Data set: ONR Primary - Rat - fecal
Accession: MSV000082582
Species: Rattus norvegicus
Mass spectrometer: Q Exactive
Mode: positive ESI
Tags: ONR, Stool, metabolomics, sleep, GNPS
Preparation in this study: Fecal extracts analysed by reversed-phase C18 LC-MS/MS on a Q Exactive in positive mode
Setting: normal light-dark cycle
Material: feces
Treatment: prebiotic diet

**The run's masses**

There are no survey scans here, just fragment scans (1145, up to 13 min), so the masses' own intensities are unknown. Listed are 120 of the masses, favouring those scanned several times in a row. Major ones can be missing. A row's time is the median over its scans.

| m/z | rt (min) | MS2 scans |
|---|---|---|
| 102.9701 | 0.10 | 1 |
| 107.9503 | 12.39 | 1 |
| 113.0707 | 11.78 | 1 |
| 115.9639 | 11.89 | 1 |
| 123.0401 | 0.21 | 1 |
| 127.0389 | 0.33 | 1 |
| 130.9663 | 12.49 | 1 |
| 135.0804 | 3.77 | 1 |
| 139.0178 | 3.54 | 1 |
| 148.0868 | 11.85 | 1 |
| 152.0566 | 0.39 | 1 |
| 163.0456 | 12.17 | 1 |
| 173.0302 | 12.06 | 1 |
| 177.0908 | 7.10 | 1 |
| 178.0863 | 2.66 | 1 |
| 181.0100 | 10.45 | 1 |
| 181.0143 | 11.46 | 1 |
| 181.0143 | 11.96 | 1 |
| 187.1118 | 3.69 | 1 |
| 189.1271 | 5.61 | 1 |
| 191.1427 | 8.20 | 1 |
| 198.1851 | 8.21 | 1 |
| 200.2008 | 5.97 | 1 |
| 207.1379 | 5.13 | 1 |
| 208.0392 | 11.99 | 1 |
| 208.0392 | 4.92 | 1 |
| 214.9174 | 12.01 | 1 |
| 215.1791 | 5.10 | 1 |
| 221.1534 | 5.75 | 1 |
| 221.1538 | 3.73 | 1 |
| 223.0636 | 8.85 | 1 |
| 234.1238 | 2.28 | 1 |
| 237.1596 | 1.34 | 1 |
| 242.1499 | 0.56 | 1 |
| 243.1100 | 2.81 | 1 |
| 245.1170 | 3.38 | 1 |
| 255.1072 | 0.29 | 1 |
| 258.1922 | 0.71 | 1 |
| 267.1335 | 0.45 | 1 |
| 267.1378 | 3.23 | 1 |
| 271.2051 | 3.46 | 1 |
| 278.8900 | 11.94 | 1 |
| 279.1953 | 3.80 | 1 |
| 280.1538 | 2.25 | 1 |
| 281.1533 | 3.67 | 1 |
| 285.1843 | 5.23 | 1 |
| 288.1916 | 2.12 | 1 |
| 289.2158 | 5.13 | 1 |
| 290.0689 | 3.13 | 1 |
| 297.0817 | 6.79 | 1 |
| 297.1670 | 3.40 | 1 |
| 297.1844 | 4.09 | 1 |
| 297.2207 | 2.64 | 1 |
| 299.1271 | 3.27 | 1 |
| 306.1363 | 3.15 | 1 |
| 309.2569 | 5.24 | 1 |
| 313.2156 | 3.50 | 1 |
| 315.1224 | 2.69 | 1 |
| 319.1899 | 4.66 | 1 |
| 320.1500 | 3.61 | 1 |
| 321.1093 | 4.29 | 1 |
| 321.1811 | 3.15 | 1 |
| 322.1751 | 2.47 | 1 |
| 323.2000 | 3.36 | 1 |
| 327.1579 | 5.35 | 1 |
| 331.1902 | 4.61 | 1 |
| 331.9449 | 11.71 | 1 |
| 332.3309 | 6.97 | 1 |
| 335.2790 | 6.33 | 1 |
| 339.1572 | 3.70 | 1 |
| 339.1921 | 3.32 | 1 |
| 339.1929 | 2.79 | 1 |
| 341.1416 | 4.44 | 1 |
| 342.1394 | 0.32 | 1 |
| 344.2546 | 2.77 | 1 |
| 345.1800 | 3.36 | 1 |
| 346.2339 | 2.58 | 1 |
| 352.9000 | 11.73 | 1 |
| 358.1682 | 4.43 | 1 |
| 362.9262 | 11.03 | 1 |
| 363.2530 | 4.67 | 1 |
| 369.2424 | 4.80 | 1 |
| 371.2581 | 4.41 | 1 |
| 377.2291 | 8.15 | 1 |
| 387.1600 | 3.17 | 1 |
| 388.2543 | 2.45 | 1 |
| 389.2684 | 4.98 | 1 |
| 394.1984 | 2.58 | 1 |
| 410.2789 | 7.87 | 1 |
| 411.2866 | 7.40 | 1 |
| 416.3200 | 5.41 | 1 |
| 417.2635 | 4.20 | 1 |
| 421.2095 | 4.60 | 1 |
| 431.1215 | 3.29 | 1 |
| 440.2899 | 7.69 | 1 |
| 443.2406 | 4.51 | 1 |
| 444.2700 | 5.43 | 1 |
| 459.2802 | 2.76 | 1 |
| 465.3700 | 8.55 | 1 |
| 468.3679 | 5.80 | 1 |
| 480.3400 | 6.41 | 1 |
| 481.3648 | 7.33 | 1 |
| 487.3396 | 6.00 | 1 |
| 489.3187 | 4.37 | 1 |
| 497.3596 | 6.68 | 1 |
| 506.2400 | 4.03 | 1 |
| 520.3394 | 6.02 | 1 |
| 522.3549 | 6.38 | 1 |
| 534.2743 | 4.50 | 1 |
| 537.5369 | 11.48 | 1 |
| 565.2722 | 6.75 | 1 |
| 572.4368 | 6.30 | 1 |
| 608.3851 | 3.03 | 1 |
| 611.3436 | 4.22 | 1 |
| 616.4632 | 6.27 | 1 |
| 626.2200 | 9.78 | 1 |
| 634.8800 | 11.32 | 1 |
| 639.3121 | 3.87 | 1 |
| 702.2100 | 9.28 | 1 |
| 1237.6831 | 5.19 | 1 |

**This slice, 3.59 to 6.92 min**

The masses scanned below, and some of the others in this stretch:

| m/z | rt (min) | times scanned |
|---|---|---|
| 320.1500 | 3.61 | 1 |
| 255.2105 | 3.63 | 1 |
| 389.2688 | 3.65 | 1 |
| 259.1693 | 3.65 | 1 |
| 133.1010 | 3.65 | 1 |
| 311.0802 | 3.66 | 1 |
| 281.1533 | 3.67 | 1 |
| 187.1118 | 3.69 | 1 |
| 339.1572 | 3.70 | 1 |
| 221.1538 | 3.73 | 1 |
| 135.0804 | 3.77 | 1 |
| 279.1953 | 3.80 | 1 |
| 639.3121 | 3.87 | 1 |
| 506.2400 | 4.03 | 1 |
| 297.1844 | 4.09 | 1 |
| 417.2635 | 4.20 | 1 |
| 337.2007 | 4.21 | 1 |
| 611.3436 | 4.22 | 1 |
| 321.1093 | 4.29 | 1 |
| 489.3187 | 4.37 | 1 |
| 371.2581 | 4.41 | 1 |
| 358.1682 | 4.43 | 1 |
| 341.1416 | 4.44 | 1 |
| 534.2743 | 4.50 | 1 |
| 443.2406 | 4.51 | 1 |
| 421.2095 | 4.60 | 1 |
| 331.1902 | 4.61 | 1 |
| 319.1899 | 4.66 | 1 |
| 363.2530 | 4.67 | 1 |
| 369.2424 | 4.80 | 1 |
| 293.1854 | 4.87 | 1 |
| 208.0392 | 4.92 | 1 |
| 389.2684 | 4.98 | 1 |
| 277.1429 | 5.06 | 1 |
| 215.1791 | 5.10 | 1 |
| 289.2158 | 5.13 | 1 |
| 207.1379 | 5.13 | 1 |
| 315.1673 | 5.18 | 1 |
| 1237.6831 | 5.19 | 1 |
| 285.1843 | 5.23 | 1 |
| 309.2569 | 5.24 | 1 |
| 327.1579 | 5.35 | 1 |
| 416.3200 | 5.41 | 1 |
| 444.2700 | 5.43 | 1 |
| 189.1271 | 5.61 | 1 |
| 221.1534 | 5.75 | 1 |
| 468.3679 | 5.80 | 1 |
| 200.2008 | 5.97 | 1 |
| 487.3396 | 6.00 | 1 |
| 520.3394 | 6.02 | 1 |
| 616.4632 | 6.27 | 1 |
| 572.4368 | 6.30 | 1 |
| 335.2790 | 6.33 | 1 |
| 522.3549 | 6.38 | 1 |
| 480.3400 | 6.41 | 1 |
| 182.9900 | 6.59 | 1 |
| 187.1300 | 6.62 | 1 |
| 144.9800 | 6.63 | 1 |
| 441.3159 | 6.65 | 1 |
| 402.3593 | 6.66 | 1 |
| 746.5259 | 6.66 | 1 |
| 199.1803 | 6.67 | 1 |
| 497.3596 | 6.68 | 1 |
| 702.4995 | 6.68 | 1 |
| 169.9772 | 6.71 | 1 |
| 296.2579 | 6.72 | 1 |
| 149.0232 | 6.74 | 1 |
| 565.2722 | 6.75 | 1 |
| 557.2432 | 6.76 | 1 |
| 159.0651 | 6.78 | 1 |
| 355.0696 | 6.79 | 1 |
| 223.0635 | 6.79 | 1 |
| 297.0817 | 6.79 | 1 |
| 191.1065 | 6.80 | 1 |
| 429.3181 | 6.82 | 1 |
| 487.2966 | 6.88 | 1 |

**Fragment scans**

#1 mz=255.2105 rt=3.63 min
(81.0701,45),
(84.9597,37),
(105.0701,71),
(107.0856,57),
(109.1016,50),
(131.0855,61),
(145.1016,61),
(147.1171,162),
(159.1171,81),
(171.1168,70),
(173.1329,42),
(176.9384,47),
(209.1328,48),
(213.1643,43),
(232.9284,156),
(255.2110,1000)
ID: Ion formula C19H27+; adduct and structure open.
Chance of each structure:
21% Androsterone, CC12CCC3C(CCC4CC(O)CCC43C)C1CCC2=O as [M+H-2H2O]+
4% CC12C=CCC1C1=CC=C3CCCCC3(C)C1CC2 as [M+H]+
75% other
Fragment ions:
81.0701 C6H9+
105.0701 C8H9+
107.0856 C8H11+
109.1016 C8H13+
131.0855 C10H11+
145.1016 C11H13+
147.1171 C11H15+
159.1171 C12H15+ loss of C7H12
171.1168 C13H15+ loss of C6H12
173.1329 C13H17+ loss of C6H10
213.1643 C16H21+ loss of C3H6
255.2110 C19H27+ precursor

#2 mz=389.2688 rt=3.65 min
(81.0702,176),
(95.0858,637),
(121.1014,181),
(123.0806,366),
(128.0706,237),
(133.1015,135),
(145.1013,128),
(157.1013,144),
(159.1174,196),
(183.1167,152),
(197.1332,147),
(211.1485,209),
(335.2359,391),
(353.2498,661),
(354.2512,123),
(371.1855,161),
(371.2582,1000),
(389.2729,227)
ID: Ion formula C24H37O4+; adduct and structure open.
Chance of each structure:
6% 9(11),(5beta)-Cholenic acid-3alpha-ol-12-one, CC(CCC(=O)O)C1CCC2C3CCC4CC(O)CCC4(C)C3=CC(=O)C12C as [M+H]+
5% 3beta,7alpha,12alpha-Trihydroxychol-5-en-24-oic Acid, CC(CCC(=O)O)C1CCC2C3C(O)C=C4CC(O)CCC4(C)C3CC(O)C12C as [M+H-H2O]+
89% other
Fragment ions:
81.0702 C6H9+
95.0858 C7H11+
121.1014 C9H13+
123.0806 C8H11O+
133.1015 C10H13+
145.1013 C11H13+
157.1013 C12H13+
159.1174 C12H15+
183.1167 C14H15+
197.1332 C15H17+
211.1485 C16H19+
335.2359 C24H31O+ loss of 3 H2O
371.2582 C24H35O3+ loss of H2O
389.2729 C24H37O4+ precursor

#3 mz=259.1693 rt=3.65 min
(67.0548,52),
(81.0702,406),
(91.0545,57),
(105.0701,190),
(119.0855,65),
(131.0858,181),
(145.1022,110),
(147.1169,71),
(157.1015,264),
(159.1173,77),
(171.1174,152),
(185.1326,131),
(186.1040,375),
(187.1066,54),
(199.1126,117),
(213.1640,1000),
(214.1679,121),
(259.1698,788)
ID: Ion formula C17H23O2+; adduct and structure open.
Fragment ions:
67.0548 C5H7+
81.0702 C6H9+
91.0545 C7H7+
105.0701 C8H9+
119.0855 C9H11+
131.0858 C10H11+
145.1022 C11H13+
147.1169 C11H15+
157.1015 C12H13+
159.1173 C12H15+
171.1174 C13H15+ loss of C4H8O2
185.1326 C14H17+ loss of C3H6O2
186.1040 C13H14O+•
199.1126 C14H15O+ loss of C3H8O
213.1640 C16H21+ loss of CH2O2
259.1698 C17H23O2+ precursor

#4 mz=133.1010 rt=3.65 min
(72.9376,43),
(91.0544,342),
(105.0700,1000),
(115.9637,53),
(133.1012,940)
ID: Ion formula C10H13+; adduct and structure open.
Fragment ions:
91.0544 C7H7+ loss of C3H6
105.0700 C8H9+ loss of C2H4
133.1012 C10H13+ precursor

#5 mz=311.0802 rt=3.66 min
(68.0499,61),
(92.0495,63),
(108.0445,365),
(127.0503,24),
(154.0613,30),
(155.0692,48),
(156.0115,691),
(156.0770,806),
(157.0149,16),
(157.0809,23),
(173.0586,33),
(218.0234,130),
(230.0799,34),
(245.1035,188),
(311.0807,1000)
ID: Putatively Sulfadimethoxine (C12H14N4O4S, [M+H]+): COc1cc(NS(=O)(=O)c2ccc(N)cc2)nc(OC)n1 Alternative with the same formula: Sulfadoxine (COc1ncnc(NS(=O)(=O)c2ccc(N)cc2)c1OC).
Fragment ions:
92.0495 C6H6N+
108.0445 C6H6NO+
127.0503 C5H7N2O2+
154.0613 C6H8N3O2+
156.0115 C6H6NO2S+
156.0770 C6H10N3O2+
218.0234 C6H8N3O4S+ loss of C6H7N
245.1035 C12H13N4O2+ loss of H2O2S
311.0807 C12H15N4O4S+ precursor

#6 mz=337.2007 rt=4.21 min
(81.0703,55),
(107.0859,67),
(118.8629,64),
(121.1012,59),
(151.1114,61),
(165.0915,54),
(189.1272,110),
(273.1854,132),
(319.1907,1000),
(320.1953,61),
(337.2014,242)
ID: Best ion formula, uncertain: C19H29O5+. This ion alone may not settle the call.
Fragment ions:
81.0703 C6H9+
107.0859 C8H11+
121.1012 C9H13+
151.1114 C10H15O+
165.0915 C10H13O2+
189.1272 C13H17O+
273.1854 C18H25O2+ loss of CH2O2 + H2O
319.1907 C19H27O4+ loss of H2O
337.2014 C19H29O5+ precursor

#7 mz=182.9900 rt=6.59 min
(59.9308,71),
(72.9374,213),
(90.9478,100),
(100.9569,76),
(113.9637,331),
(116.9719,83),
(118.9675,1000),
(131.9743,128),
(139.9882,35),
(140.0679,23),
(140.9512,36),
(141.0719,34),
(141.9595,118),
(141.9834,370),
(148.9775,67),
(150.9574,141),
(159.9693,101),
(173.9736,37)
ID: Reads as inorganic or metal-containing ion.

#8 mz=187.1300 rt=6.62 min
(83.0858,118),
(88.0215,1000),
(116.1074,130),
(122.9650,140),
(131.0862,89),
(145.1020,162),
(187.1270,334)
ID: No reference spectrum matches. No confident formula. Fragments with one fitting formula: 116.1074 C6H14NO+.

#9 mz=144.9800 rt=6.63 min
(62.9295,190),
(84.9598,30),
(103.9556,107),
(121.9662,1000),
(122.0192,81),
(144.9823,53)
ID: Reads as inorganic or metal-containing ion.

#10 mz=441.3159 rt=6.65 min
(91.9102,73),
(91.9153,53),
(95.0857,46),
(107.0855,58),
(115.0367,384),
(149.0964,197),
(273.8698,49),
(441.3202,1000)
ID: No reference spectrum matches. No confident formula. Fragments with one fitting formula: 149.0964 C10H13O+, 107.0855 C8H11+, 95.0857 C7H11+.

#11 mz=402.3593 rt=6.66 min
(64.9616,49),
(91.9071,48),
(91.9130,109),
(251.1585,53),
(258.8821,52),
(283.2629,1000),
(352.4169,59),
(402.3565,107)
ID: [M]+ of C23H48NO4; a weak lead is 2-hexadecanoyloxyethyl-bis(2-hydroxyethyl)-methylazanium, CCCCCCCCCCCCCCCC(=O)OCC[N+](C)(CCO)CCO or something close to it. This scan alone may not settle the call.
Fragment ions:
283.2629 C18H35O2+
402.3565 C23H48NO4+ precursor

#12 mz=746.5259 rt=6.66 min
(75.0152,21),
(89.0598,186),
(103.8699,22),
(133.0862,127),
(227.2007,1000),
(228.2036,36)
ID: [M+NH4]+ of C36H72O14; probably CCCCCCCCCCCC(=O)OCCOCCOCCOCCOCCOCCOCCOCCOCCOCCOCCOCCO or a near isomer.
Fragment ions:
89.0598 C4H9O2+
133.0862 C6H13O3+
227.2007 C14H27O2+

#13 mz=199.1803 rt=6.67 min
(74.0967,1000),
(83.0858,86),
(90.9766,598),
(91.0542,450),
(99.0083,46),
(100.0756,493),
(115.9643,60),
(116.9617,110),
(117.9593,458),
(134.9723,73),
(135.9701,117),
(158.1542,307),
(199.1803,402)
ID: Best ion formula, uncertain: C11H23N2O+. Class: Organic carbonic acids and derivatives.
Fragment ions:
74.0967 C4H12N+
83.0858 C6H11+
91.0542 C7H7+
100.0756 C5H10NO+ loss of C6H13N
158.1542 C9H20NO+ loss of C2H3N
199.1803 C11H23N2O+ precursor

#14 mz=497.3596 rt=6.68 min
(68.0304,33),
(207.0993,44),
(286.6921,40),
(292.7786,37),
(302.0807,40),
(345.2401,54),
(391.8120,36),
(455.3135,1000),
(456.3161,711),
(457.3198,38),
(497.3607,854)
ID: Best ion formula, uncertain: C30H50NaO4+. This scan alone may not settle the call.
Chance of each structure for C30H50O4 [M+Na]+:
26% Bryodulcosigenin, CC(CCC(O)C(C)(C)O)C1CCC2(C)C3CC=C4C(CCC(O)C4(C)C)C3(C)C(=O)CC12C
74% other
Fragment ions:
207.0993 C10H16NaO3+
345.2401 C20H34NaO3+
455.3135 C27H44NaO4+ loss of C3H6
497.3607 C30H50NaO4+ precursor

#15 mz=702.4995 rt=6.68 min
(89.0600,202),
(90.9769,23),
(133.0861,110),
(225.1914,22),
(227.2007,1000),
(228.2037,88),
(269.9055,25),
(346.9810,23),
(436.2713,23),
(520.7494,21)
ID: [M+NH4]+ of C34H68O13; probably CCCCCCCCCCCC(=O)OCCOCCOCCOCCOCCOCCOCCOCCOCCOCCOCCO or a near isomer.
Fragment ions:
89.0600 C4H9O2+
133.0861 C6H13O3+
227.2007 C14H27O2+

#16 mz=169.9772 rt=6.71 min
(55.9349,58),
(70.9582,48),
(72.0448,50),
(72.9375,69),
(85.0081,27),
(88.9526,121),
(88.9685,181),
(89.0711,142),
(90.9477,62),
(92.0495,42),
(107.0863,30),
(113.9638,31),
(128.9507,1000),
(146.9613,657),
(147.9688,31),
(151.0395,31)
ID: Reads as inorganic or metal-containing ion.

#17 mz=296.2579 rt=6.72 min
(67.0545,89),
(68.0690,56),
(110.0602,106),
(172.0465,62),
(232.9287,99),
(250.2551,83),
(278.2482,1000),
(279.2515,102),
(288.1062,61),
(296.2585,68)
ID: Ion formula C18H34NO2+; adduct and structure open. This scan alone may not settle the call.
Fragment ions:
67.0545 C5H7+
110.0602 C6H8NO+
278.2482 C18H32NO+ loss of H2O
296.2585 C18H34NO2+ precursor

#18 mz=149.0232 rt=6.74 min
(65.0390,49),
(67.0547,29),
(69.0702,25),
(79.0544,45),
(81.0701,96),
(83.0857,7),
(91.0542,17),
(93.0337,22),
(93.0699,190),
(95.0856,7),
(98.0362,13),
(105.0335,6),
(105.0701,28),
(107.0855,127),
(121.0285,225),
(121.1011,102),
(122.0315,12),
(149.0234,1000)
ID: Ion formula C8H5O3+; adduct and structure open.

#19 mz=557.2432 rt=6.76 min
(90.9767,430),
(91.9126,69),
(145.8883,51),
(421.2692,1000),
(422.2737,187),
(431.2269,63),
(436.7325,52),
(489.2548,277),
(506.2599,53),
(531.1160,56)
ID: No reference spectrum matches. No confident formula.

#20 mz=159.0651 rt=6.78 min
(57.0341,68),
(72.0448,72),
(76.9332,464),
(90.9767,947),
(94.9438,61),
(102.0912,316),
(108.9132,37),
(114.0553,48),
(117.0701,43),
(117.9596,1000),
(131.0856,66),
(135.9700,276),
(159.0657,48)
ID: Best ion formula, uncertain: C7H11O4+. Some main peaks are unassigned, so the spectrum may be mixed.

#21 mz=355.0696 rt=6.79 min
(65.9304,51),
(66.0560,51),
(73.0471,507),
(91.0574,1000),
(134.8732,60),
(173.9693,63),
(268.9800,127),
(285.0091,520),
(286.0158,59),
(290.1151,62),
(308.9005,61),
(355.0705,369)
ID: Reads as siloxane background ion.

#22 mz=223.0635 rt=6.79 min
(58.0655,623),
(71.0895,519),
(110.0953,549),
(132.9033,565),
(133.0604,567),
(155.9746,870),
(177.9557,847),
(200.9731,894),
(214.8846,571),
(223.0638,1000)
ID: Reads as inorganic or metal-containing ion. This scan alone may not settle the call.

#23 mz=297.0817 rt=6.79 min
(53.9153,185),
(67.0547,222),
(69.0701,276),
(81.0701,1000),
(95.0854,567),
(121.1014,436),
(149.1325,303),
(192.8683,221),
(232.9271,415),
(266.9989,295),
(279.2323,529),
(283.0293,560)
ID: Reads as metal adduct ion. This scan alone may not settle the call.

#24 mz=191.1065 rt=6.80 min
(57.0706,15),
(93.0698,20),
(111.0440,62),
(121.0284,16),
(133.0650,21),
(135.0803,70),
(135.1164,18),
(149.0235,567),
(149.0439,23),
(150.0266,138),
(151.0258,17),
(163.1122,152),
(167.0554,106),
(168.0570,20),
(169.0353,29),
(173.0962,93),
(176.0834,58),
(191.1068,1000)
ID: Ion formula C12H15O2+; adduct and structure open. This scan alone may not settle the call.

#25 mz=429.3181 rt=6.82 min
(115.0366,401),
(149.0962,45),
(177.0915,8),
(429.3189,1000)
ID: Likely formula C22H46O6 ([M+Na]+, ion C22H46NaO6+).
Fragment ions:
115.0366 C3H8NaO3+
149.0962 C10H13O+
429.3189 C22H46NaO6+ precursor

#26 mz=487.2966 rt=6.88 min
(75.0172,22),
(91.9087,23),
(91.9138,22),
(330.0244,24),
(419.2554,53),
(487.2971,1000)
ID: Best ion formula, uncertain: C26H44N2NaO3S+. This ion alone may not settle the call.

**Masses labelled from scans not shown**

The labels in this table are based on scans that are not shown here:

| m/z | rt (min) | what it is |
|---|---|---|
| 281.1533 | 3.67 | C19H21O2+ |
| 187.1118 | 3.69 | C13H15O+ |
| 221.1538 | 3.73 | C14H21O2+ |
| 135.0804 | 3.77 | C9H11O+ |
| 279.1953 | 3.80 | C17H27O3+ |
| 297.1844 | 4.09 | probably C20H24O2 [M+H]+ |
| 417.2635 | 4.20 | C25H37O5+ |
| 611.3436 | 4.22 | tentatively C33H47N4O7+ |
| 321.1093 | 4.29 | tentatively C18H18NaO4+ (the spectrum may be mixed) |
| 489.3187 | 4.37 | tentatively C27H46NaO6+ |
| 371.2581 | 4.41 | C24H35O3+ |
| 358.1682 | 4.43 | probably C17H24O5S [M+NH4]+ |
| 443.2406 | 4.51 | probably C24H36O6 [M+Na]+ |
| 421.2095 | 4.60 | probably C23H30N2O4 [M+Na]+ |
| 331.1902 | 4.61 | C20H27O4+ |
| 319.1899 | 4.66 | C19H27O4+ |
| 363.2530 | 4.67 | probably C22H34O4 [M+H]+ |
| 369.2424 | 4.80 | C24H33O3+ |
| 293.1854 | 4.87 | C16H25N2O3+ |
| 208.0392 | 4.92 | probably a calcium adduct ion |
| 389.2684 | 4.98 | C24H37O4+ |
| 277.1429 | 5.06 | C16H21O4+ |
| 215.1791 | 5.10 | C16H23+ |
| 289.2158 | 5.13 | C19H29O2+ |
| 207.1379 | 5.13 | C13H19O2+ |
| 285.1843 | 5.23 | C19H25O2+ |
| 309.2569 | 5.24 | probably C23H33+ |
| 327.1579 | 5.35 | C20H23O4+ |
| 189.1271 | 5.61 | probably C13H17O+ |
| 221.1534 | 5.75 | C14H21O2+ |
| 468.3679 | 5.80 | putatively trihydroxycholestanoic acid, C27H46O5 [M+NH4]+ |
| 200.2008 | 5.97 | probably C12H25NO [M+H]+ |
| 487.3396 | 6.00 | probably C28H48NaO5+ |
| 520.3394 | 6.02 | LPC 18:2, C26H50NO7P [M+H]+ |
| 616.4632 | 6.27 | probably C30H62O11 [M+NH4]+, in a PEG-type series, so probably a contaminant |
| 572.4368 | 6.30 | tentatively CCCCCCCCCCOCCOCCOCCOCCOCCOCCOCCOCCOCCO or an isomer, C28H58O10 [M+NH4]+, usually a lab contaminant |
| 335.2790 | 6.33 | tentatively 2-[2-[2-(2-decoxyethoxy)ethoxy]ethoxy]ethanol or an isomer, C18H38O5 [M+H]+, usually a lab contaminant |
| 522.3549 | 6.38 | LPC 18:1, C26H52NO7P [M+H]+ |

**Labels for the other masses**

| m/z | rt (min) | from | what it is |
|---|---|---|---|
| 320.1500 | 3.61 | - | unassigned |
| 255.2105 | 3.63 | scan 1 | C19H27+ |
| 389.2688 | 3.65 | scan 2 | C24H37O4+ |
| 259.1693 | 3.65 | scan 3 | C17H23O2+ |
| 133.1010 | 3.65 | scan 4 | C10H13+ |
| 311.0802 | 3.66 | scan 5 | putatively Sulfadimethoxine or an isomer, C12H14N4O4S [M+H]+, often an added standard |
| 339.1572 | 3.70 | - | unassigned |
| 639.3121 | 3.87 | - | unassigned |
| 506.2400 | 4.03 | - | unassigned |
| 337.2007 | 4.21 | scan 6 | tentatively C19H29O5+ |
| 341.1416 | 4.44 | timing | probably [M+H]+ of the molecule that gives 358.1682 (C17H24O5S) |
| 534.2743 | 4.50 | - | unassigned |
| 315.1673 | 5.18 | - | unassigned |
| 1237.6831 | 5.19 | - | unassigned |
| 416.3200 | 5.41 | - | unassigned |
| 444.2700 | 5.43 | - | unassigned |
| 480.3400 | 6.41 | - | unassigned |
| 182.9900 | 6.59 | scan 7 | probably an inorganic or metal-containing ion |
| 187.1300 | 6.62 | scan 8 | unassigned |
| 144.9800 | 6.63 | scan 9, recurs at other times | probably an inorganic or metal-containing ion (perhaps background, or a peak's tail) |
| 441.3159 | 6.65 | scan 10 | unassigned |
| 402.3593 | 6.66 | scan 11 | tentatively 2-hexadecanoyloxyethyl-bis(2-hydroxyethyl)-methylazanium or an isomer, C23H48NO4 [M]+, usually a lab contaminant |
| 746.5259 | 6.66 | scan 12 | likely CCCCCCCCCCCC(=O)OCCOCCOCCOCCOCCOCCOCCOCCOCCOCCOCCOCCO or an isomer, C36H72O14 [M+NH4]+, usually a lab contaminant |
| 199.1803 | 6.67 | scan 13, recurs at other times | tentatively C11H23N2O+ (perhaps background, or a peak's tail) |
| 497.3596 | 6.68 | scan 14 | tentatively C30H50NaO4+ |
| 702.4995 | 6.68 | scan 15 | likely CCCCCCCCCCCC(=O)OCCOCCOCCOCCOCCOCCOCCOCCOCCOCCOCCO or an isomer, C34H68O13 [M+NH4]+, usually a lab contaminant |
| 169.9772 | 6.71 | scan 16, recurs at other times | probably an inorganic or metal-containing ion (perhaps background, or a peak's tail) |
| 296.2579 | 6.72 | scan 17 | probably C18H34NO2+ |
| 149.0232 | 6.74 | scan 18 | probably C8H5O3+ |
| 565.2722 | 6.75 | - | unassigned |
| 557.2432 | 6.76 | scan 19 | unassigned |
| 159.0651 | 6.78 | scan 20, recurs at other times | tentatively C7H11O4+ (the spectrum may be mixed) (perhaps background, or a peak's tail) |
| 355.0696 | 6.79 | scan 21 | probably a siloxane background ion |
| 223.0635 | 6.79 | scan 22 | probably an inorganic or metal-containing ion |
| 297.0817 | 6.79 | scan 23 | probably a metal adduct ion |
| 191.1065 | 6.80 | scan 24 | probably C12H15O2+ |
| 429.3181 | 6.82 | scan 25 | probably C22H46O6 [M+Na]+ |
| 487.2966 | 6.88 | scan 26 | tentatively C26H44N2NaO3S+ |

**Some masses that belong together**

- At 4.43 min, 2 masses probably come from one molecule, C17H24O5S: 358.1682 [M+NH4]+ and 341.1416 [M+H]+.